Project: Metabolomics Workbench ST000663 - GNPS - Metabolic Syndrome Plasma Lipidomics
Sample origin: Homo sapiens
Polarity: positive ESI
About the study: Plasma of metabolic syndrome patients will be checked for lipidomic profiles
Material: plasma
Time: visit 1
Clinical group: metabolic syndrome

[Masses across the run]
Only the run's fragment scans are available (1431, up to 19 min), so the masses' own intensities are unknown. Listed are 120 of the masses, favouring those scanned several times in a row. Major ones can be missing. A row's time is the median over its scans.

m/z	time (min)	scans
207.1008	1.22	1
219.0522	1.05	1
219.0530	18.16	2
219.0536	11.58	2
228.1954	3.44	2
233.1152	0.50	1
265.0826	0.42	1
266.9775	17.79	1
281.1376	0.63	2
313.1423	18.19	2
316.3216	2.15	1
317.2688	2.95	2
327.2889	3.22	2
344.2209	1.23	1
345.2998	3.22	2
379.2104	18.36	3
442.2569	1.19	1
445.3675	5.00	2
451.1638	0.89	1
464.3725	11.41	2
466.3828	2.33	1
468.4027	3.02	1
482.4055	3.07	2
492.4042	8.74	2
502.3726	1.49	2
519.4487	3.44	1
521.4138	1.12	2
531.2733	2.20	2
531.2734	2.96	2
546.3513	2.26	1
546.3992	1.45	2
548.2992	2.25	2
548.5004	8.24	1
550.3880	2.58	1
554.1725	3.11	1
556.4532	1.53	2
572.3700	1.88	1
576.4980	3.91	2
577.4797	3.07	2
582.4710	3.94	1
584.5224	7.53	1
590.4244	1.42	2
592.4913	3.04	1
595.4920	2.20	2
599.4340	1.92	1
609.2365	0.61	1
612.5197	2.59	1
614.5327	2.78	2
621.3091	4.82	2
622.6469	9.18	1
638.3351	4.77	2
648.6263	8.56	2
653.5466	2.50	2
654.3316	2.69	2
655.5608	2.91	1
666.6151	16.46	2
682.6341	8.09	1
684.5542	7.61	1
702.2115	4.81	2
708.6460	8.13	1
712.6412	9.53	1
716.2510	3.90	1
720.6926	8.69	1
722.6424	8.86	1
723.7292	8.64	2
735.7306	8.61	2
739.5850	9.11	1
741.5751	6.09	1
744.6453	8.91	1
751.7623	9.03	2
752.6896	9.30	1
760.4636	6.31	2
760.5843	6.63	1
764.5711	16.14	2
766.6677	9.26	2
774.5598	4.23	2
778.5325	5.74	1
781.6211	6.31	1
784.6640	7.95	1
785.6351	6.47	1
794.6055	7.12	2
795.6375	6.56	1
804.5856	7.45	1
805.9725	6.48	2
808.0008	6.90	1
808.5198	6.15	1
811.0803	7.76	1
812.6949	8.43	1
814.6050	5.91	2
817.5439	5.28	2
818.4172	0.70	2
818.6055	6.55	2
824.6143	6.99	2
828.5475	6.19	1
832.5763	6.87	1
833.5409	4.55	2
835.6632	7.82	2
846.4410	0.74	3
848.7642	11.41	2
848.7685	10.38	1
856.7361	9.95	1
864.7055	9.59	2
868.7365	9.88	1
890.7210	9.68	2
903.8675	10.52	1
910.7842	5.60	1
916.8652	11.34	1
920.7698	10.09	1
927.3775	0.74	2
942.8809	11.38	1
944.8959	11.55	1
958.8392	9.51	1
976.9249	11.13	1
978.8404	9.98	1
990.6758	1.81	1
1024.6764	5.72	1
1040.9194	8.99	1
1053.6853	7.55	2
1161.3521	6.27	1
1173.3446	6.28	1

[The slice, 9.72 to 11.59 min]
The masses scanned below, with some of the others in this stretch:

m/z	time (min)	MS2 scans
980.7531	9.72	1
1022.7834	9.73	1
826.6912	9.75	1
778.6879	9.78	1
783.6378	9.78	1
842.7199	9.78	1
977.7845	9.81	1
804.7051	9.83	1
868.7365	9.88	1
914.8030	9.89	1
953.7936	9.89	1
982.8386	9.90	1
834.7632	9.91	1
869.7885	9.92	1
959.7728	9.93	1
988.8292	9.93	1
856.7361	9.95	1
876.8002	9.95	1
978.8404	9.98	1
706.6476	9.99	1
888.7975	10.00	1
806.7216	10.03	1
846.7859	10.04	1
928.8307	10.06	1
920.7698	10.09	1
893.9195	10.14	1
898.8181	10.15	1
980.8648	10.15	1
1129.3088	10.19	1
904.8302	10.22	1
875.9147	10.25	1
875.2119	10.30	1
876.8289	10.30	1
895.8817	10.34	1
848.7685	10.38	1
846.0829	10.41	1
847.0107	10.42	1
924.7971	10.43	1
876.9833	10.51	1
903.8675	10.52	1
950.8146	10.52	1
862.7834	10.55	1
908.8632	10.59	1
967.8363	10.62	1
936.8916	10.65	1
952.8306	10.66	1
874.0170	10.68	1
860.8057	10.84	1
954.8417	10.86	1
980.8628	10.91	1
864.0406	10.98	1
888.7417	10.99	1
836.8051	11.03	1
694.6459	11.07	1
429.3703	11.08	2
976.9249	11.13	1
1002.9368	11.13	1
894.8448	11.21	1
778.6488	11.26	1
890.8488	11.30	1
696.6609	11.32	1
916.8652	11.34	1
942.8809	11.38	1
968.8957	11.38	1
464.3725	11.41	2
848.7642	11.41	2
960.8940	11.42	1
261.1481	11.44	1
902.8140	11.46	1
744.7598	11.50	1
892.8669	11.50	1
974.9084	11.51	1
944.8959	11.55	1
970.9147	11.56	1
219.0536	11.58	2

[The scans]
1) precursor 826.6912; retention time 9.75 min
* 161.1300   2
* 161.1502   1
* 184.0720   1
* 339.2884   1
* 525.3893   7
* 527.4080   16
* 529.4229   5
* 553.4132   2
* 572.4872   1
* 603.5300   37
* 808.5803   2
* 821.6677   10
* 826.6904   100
Tentative composition C52H92NO6+. A better scan would help confirm this.

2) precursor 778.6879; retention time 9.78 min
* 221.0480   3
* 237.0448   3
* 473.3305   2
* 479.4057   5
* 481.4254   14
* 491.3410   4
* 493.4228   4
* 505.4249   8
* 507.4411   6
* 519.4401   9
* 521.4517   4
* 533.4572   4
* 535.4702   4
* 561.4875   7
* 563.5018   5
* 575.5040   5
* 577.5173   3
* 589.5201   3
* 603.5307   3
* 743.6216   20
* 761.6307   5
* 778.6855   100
[M+NH4]+ of TG 45:2, C48H88O6 (rule-based lipid annotation).
Fragment ions: 481.4254 C30H57O4+; 505.4249 C32H57O4+; 507.4411 C32H59O4+; 519.4401 C33H59O4+; 533.4572 C34H61O4+; 535.4702 C34H63O4+; 561.4875 C36H65O4+; 563.5018 C36H67O4+; 575.5040 C37H67O4+; 577.5173 C37H69O4+; 589.5201 C38H69O4+ (loss of C10H23NO2); 778.6855 precursor

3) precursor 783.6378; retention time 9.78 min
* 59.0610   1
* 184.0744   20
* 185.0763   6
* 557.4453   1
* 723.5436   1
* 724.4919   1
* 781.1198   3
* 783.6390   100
Elutes with scan 2, and together they fit one molecule, C48H88O6, as [M+NH4]+ there and [M+Na]+ here. From this scan alone: Fragments are those of a sphingomyelin. Mass fits SM 40:3;O2, C45H87N2O6P, as [M+H]+.
Fragment ions: 184.0744 C5H15NO4P+; 557.4453 C31H62N2O4P+; 783.6390 precursor

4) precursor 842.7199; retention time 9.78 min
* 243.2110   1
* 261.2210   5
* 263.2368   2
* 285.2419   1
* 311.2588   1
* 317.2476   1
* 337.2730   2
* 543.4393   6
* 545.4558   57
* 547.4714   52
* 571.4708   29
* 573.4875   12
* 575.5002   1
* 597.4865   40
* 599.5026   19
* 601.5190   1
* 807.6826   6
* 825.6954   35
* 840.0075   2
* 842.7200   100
Level 3: TG 50:5 | C53H92O6 | [M+NH4]+.
Fragment ions: 261.2210 C18H29O+; 543.4393 C35H59O4+; 545.4558 C35H61O4+; 547.4714 C35H63O4+; 571.4708 C37H63O4+; 573.4875 C37H65O4+; 597.4865 C39H65O4+; 599.5026 C39H67O4+; 825.6954 C53H93O6+ (loss of NH3); 842.7200 precursor

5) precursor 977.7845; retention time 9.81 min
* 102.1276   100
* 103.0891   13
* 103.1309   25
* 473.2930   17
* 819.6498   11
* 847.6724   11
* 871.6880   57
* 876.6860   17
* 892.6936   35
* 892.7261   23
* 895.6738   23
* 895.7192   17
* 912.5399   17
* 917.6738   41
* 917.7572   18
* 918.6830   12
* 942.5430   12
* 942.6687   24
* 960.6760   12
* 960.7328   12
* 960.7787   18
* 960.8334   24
By mass alone: 102.1276 C6H16N+.

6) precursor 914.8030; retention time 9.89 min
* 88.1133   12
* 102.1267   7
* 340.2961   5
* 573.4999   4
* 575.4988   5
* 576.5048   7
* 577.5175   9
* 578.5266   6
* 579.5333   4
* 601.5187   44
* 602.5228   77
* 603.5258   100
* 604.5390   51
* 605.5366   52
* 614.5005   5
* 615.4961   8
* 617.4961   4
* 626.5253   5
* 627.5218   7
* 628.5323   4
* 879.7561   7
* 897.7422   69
Tentative composition C58H106NO6+. The selected precursor is its M+2 isotope peak.

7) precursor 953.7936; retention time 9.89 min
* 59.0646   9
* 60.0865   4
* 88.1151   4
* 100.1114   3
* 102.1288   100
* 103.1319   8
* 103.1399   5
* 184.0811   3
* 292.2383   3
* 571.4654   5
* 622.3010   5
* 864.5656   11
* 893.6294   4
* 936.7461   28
Tentative composition C59H105N2O7+. Another ion of the same compound would help confirm this.
Fragment ions: 102.1288 C6H16N+

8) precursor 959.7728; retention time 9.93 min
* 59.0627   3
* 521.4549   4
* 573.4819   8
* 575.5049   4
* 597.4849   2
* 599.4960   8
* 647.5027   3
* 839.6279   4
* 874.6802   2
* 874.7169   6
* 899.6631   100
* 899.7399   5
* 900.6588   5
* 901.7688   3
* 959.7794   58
Tentative composition C61H103N2O6+. Another ion of the same compound would help confirm this.

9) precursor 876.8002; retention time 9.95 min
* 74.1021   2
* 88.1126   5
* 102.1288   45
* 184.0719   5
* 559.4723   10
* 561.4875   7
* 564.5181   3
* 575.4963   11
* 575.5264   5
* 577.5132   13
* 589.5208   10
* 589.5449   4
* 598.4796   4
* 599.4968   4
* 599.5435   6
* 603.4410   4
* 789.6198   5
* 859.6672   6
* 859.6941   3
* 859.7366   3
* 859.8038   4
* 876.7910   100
Tentative composition C55H106NO6+. A better scan would help confirm this.
Fragment ions: 561.4875 C36H65O4+; 575.5264 C34H71O6+; 589.5208 C38H69O4+

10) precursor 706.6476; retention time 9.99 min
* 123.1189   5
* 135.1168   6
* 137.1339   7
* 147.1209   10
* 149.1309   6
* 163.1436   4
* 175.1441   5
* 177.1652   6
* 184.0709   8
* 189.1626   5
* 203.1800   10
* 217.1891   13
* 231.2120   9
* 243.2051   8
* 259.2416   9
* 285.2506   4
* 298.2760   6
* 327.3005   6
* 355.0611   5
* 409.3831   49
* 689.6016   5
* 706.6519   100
By mass alone: 163.1436 C7H19N2O2+, 135.1168 C10H15+.

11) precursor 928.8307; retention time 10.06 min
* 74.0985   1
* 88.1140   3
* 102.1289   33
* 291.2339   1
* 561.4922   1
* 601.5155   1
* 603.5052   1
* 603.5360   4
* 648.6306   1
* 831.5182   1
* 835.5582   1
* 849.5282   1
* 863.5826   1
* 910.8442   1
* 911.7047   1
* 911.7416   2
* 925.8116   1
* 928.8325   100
Tentative composition C59H110NO6+. A better scan would help confirm this.
Fragment ions: 603.5360 C39H71O4+; 928.8325 precursor

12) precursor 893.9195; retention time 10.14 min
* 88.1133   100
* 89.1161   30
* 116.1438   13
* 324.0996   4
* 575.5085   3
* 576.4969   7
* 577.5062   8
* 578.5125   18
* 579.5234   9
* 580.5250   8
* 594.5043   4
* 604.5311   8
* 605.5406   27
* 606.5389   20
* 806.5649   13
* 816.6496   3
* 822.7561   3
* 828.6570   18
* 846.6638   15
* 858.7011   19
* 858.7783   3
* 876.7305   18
By mass alone: 116.1438 C7H18N+, 88.1133 C5H14N+.

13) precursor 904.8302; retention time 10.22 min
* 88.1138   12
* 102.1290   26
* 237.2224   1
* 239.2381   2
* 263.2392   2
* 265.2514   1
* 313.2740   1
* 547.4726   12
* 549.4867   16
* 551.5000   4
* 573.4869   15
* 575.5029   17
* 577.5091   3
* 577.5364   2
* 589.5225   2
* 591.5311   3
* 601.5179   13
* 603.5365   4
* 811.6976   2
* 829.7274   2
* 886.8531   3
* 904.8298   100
Tentative composition C57H110NO6+. Likely class: Glycerolipids.
Fragment ions: 237.2224 C16H29O+; 239.2381 C16H31O+; 263.2392 C18H31O+; 313.2740 C19H37O3+; 547.4726 C35H63O4+; 549.4867 C35H65O4+; 575.5029 C37H67O4+; 589.5225 C38H69O4+; 603.5365 C39H71O4+; 904.8298 precursor

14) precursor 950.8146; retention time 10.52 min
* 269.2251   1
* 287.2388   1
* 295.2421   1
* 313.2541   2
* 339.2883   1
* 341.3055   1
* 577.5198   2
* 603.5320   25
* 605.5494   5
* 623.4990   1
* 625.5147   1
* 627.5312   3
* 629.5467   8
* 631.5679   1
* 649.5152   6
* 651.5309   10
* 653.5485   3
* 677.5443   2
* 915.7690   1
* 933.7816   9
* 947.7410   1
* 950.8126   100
The ion is C61H108NO6+. A better scan would help confirm this.

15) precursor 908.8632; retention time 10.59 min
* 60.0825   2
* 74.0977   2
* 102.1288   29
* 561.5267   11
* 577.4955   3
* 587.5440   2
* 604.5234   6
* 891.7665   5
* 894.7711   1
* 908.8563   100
Tentative composition C57H114NO6+.

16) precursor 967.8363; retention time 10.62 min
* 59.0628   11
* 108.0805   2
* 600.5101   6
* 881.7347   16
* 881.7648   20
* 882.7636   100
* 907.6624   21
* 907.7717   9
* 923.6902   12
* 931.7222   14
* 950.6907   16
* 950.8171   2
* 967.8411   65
Tentative composition C61H111N2O6+. Another ion of the same compound would help confirm this.

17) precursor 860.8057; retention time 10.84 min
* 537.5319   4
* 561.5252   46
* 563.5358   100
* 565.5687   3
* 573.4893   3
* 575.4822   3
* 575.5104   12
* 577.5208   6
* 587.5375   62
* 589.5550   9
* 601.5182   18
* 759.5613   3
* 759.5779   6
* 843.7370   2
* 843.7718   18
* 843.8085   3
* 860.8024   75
Tentative composition C55H106NO5+. Another ion of the same compound would help confirm this.

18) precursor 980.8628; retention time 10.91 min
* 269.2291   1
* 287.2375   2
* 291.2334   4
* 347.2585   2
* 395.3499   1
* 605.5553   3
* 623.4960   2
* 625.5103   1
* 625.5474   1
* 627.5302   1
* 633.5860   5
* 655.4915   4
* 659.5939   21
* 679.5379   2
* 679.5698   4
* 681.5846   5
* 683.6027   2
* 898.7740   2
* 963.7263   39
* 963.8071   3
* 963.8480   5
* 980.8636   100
The ion is C63H114NO6+.

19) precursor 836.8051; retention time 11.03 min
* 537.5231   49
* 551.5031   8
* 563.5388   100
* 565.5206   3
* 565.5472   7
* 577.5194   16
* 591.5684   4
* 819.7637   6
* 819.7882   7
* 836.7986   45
Tentative composition C53H106NO5+.
Fragment ions: 537.5231 C35H69O3+; 551.5031 C35H67O4+; 563.5388 C37H71O3+; 836.7986 precursor

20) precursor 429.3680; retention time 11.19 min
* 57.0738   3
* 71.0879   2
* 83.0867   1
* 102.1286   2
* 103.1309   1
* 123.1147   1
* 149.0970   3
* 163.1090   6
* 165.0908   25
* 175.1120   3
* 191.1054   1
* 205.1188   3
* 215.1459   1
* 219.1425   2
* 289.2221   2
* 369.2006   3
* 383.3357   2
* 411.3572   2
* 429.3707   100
Formula candidates: C24H49N2O4+ 0.92. If right, neutral C24H48N2O4, [M+H]+. Assuming C24H49N2O4+: fragments: 411.3572 C24H47N2O3+, 205.1188 C8H17N2O4+, 175.1120 C12H15O+, 165.0908 C10H13O2+, 163.1090 C6H15N2O3+, 149.0970 C10H13O+, 102.1286 C6H16N+, 83.0867 C6H11+.

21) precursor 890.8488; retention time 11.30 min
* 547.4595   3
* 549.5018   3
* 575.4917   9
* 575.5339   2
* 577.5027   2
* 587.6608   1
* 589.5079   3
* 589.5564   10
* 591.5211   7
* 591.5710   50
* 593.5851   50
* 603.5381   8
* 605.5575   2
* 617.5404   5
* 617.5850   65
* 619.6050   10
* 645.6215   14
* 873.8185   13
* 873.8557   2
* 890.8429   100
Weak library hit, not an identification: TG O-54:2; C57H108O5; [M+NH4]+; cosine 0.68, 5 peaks. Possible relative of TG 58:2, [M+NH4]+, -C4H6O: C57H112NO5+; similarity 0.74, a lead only.

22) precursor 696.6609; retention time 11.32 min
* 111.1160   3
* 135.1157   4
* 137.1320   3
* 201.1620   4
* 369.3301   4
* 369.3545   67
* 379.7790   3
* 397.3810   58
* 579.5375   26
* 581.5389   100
The ion is C47H86NO2+. A better scan would help confirm this.

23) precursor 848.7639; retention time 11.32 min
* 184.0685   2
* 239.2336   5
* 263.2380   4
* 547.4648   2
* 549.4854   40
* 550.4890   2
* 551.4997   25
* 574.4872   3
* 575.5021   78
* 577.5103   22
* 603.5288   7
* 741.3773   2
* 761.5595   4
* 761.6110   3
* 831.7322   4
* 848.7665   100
Tentative composition C53H102NO6+. Likely class: Glycerolipids. A better scan would help confirm this.
Fragment ions: 263.2380 C18H31O+; 549.4854 C35H65O4+; 575.5021 C37H67O4+; 577.5103 C36H67NO4+•; 848.7665 precursor

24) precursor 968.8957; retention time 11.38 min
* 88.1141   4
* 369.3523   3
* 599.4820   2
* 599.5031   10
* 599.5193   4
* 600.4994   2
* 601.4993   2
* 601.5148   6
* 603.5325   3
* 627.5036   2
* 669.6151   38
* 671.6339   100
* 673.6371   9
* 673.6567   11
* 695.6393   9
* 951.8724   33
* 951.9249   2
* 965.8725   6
Ion C63H118NO5+, likely [M+NH4]+ of C63H114O5; structure open. A better scan would help confirm this.
Fragment ions: 599.5031 C39H67O4+; 671.6339 C45H83O3+; 695.6393 C47H83O3+; 951.8724 C63H115O5+ (loss of NH3)

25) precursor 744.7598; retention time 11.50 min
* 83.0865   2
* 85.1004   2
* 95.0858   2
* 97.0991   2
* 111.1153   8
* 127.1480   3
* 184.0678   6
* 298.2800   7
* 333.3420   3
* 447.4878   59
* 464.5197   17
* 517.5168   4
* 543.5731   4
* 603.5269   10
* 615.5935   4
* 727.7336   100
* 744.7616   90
Ion C50H98NO2+, likely [M+NH4]+ of C50H94O2; structure open.
Fragment ions: 464.5197 C32H66N+; 727.7336 C50H95O2+ (loss of NH3); 744.7616 precursor
Possible structures for C50H94O2 [M+NH4]+ (probability): 28% dotriacontyl (9Z,12Z,15Z)-octadeca-9,12,15-trienoate, CCC=CCC=CCC=CCCCCCCCC(=O)OCCCCCCCCCCCCCCCCCCCCCCCCCCCCCCCC; 8% CCC=CCC=CCC=CCCCCCCCC(=O)OCCCCCCCCCCCCCCCCCCCCCCCCCCCCC(C)CC; 7% CCC=CCC=CCC=CCCCCCCCC(=O)OCCCCCCCCCCCCCCCCCCCCCCCCCCCCCC(C)C; 57% none of these

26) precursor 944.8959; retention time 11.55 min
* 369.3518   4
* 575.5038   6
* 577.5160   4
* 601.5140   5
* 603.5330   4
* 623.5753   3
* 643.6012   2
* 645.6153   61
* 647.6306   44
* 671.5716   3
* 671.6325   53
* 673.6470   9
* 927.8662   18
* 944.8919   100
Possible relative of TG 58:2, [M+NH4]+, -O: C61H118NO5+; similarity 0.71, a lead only.

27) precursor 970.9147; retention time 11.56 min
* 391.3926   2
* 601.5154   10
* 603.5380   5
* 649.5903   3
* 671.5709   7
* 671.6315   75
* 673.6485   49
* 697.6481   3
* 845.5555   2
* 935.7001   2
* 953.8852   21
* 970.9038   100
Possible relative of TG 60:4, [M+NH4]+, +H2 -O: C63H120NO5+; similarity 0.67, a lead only.

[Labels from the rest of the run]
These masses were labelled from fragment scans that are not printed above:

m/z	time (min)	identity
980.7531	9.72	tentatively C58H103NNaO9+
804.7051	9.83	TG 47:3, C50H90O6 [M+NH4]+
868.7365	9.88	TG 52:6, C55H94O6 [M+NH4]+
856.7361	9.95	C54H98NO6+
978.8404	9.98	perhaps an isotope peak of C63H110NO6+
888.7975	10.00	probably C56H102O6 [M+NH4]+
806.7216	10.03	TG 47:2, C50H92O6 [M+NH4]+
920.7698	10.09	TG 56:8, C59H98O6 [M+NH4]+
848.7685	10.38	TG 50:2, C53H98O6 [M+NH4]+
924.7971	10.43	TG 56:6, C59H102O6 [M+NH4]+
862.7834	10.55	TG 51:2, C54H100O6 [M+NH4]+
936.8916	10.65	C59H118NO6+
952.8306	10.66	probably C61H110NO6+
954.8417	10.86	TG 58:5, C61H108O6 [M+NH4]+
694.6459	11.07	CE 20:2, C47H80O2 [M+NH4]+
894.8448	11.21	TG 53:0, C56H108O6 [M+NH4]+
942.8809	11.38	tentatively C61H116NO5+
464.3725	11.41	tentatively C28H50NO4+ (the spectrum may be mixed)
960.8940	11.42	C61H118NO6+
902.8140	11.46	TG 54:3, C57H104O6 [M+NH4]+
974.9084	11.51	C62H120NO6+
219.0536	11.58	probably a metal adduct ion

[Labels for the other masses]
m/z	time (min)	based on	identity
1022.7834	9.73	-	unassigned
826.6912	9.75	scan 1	tentatively C52H92NO6+
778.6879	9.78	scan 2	TG 45:2, C48H88O6 [M+NH4]+
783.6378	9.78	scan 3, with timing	SM 40:3;O2, C45H87N2O6P [M+H]+, though it may just be [M+Na]+ of the molecule that gives 778.6879 (TG 45:2)
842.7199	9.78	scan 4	TG 50:5, C53H92O6 [M+NH4]+
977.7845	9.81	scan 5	unassigned
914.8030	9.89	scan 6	perhaps an isotope peak of C58H106NO6+
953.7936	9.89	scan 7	tentatively C59H105N2O7+
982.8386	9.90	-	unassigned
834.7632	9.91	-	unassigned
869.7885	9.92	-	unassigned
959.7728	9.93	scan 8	tentatively C61H103N2O6+
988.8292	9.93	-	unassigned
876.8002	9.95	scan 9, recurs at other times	tentatively C55H106NO6+ (perhaps background, or a peak's tail)
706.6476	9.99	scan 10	unassigned
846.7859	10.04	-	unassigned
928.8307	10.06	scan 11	tentatively C59H110NO6+
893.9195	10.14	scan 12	unassigned
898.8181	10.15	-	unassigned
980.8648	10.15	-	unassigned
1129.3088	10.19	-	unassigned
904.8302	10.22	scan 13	tentatively C57H110NO6+
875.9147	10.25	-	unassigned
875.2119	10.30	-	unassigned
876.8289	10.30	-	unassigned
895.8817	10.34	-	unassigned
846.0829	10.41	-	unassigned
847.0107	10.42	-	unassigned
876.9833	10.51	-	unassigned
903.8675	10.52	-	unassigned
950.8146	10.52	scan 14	probably C61H108NO6+
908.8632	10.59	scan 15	tentatively C57H114NO6+
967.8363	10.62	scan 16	tentatively C61H111N2O6+
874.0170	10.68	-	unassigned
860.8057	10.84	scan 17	tentatively C55H106NO5+
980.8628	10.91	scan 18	probably C63H114NO6+
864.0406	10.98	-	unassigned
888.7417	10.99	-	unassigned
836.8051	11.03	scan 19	tentatively C53H106NO5+
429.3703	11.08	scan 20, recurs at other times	unassigned (perhaps background, or a peak's tail)
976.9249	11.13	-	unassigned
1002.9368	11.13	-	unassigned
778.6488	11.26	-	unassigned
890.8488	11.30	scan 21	unassigned
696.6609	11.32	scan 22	probably C47H86NO2+
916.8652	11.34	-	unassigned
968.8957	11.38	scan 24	probably C63H114O5 [M+NH4]+
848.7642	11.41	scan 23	tentatively C53H102NO6+
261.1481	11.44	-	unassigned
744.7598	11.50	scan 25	probably C50H94O2 [M+NH4]+
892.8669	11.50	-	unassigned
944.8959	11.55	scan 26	unassigned
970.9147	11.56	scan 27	unassigned